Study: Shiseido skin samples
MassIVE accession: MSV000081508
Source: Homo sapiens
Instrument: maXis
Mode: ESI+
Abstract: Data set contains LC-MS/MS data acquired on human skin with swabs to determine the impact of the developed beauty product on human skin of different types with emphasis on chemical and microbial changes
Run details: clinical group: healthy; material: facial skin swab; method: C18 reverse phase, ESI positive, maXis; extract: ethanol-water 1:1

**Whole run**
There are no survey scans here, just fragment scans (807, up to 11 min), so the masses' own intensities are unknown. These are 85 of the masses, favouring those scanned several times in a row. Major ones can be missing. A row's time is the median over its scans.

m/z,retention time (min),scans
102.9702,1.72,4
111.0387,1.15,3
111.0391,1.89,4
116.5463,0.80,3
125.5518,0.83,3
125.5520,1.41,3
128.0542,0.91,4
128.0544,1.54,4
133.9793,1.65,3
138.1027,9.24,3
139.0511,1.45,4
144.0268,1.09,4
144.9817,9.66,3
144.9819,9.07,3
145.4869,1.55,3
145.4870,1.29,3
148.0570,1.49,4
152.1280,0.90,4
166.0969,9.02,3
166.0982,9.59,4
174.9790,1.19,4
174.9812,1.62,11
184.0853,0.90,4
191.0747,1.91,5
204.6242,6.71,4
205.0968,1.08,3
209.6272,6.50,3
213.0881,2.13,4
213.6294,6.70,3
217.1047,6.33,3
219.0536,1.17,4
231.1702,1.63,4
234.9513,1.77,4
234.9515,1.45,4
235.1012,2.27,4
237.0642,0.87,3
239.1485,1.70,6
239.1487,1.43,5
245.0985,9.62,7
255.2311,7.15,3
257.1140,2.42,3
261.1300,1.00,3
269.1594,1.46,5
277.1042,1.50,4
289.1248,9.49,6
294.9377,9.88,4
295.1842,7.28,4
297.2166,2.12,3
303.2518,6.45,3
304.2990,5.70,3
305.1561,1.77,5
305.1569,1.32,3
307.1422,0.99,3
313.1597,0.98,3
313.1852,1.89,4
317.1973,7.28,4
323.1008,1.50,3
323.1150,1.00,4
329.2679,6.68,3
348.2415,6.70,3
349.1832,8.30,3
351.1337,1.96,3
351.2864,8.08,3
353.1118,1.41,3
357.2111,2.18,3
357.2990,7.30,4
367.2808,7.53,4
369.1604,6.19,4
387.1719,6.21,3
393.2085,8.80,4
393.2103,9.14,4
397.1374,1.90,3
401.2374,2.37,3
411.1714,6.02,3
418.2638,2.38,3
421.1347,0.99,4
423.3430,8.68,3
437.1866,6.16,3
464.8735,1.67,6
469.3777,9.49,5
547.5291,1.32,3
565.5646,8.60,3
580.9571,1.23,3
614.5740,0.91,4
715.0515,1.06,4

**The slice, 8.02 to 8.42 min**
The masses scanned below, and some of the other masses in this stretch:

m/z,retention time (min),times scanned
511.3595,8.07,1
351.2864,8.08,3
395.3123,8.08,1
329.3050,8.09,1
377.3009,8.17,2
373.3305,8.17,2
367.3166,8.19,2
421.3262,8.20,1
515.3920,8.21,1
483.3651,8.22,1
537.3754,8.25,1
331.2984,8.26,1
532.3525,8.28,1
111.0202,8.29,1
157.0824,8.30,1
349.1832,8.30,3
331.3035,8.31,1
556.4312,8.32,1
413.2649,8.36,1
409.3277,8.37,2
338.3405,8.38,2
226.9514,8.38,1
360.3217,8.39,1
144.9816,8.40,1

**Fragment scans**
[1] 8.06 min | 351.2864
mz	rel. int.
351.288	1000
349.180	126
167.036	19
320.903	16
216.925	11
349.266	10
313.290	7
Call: Ion formula probably C20H40NaO3+. This ion alone may not settle the call.

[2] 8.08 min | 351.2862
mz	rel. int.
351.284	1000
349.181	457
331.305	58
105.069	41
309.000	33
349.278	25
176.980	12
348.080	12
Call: Composition C20H40NaO3+; not identified further. This ion alone may not settle the call.

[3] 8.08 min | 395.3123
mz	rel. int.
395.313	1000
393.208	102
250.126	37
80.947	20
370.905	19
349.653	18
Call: Ion formula probably C24H43O4+. This scan alone may not settle the call.

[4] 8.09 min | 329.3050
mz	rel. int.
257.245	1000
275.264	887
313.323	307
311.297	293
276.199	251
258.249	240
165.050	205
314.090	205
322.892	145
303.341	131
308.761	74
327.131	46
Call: Ion formula probably C20H41O3+. Much of the strong signal is not assigned to this ion.

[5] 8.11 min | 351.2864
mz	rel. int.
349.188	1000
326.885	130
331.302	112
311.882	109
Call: Ion formula probably C20H40NaO3+. This ion alone may not settle the call. Much of the strong signal is not assigned to this ion.

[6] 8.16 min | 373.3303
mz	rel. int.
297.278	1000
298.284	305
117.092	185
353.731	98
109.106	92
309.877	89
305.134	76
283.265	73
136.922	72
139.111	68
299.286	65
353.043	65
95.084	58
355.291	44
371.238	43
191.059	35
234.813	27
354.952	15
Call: Ion formula probably C22H45O4+. This scan alone may not settle the call.
Peak assignments: 297.278 C19H37O2+ | 283.265 C18H35O2+ | 139.111 C9H15O+ | 117.092 C6H13O2+ | 95.084 C7H11+

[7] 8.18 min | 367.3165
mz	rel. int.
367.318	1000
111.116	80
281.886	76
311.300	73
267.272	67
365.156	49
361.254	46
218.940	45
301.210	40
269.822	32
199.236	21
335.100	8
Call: Ion formula probably C21H44NaO3+. This ion alone may not settle the call.

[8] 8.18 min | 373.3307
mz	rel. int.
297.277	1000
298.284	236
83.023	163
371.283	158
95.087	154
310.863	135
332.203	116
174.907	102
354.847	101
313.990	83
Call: Ion formula probably C22H45O4+. This scan alone may not settle the call.
Peak assignments: 297.277 C19H37O2+ | 95.087 C7H11+

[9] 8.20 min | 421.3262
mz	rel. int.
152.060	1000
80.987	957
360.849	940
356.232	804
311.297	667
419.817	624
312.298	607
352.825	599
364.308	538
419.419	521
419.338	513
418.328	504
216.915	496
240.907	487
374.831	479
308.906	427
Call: Ion formula probably C24H46NaO4+. This ion alone may not settle the call.

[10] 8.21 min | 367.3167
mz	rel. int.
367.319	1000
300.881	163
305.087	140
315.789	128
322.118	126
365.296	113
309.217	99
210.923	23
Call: Composition C21H44NaO3+; not identified further. This ion alone may not settle the call.

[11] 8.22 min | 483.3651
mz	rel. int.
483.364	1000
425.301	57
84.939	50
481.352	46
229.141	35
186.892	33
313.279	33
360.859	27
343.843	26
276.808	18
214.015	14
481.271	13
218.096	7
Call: Ion formula probably C26H52NaO6+. This ion alone may not settle the call.

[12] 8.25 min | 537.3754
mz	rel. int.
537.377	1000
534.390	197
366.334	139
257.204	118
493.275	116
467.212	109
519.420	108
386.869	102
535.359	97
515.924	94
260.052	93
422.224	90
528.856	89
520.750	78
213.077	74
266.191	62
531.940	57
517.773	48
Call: Composition C29H54NaO7+; not identified further. This ion alone may not settle the call.

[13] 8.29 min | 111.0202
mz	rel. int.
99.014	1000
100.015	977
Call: Ion formula probably C2H8O3P+. This scan alone may not settle the call.

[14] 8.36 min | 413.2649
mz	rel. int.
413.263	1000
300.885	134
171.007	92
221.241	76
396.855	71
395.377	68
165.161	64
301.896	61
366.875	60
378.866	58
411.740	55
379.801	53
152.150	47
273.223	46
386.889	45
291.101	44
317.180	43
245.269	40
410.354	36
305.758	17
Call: Ion formula probably C24H38NaO4+. This scan alone may not settle the call.

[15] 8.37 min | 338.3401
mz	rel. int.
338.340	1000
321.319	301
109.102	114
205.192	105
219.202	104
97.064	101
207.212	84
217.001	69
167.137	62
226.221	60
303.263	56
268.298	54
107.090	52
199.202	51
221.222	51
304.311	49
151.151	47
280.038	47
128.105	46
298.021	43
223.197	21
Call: C22H44NO+; most likely C22H43NO as [M+H]+. No structure assigned. This scan alone may not settle the call.
Peak assignments: 338.340 C22H44NO+ (precursor) | 321.319 C22H41O+ | 268.298 C18H38N+ | 207.212 C15H27+ | 128.105 C7H14NO+ | 109.102 C8H13+ | 97.064 C6H9O+

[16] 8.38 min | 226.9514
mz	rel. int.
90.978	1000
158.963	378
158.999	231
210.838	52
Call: Reads as salt cluster ion. This scan alone may not settle the call.

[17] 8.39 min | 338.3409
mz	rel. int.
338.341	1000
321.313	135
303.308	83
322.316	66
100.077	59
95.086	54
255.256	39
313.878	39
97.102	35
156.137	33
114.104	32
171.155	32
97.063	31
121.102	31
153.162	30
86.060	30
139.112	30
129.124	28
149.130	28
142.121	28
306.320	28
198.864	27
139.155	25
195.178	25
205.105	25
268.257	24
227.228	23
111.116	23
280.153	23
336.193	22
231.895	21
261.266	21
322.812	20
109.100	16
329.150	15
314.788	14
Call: C22H44NO+; most likely C22H43NO as [M+H]+. No structure assigned.
Peak assignments: 338.341 C22H44NO+ (precursor) | 321.313 C22H41O+ | 303.308 C22H39+ | 156.137 C9H18NO+ | 153.162 C11H21+ | 142.121 C8H16NO+ | 139.112 C9H15O+ | 121.102 C9H13+ | 111.116 C8H15+ | 109.100 C8H13+ | 100.077 C5H10NO+ | 97.102 C7H13+ | 95.086 C7H11+ | 86.060 C4H8NO+

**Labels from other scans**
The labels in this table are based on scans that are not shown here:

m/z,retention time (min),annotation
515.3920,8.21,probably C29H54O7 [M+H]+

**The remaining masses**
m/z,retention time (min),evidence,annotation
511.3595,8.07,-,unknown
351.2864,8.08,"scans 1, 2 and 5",tentatively C20H40NaO3+
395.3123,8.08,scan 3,tentatively C24H43O4+
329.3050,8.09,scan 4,tentatively C20H41O3+ (the spectrum may be mixed)
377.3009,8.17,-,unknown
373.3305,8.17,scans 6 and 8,tentatively C22H45O4+
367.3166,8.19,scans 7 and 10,tentatively C21H44NaO3+
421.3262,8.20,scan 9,tentatively C24H46NaO4+
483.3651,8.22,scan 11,tentatively C26H52NaO6+
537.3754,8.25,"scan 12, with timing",probably [M+Na]+ of the molecule that gives 515.3920 (C29H54O7)
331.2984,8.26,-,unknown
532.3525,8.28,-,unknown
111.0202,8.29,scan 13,tentatively C2H8O3P+
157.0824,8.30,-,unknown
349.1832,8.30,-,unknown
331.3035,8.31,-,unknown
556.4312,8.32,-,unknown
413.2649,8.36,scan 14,tentatively C24H38NaO4+
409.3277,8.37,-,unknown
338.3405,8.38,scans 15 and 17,probably C22H43NO [M+H]+
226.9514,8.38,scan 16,probably a salt cluster ion
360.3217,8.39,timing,probably [M+Na]+ of the molecule that gives 338.3405 (C22H43NO)
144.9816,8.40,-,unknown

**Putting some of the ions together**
- At 8.21 min, 2 masses probably come from one molecule, C29H54O7: 515.3920 [M+H]+ and 537.3754 [M+Na]+.
- At 8.38 min, 2 masses probably come from one molecule, C22H43NO: 338.3405 [M+H]+ and 360.3217 [M+Na]+.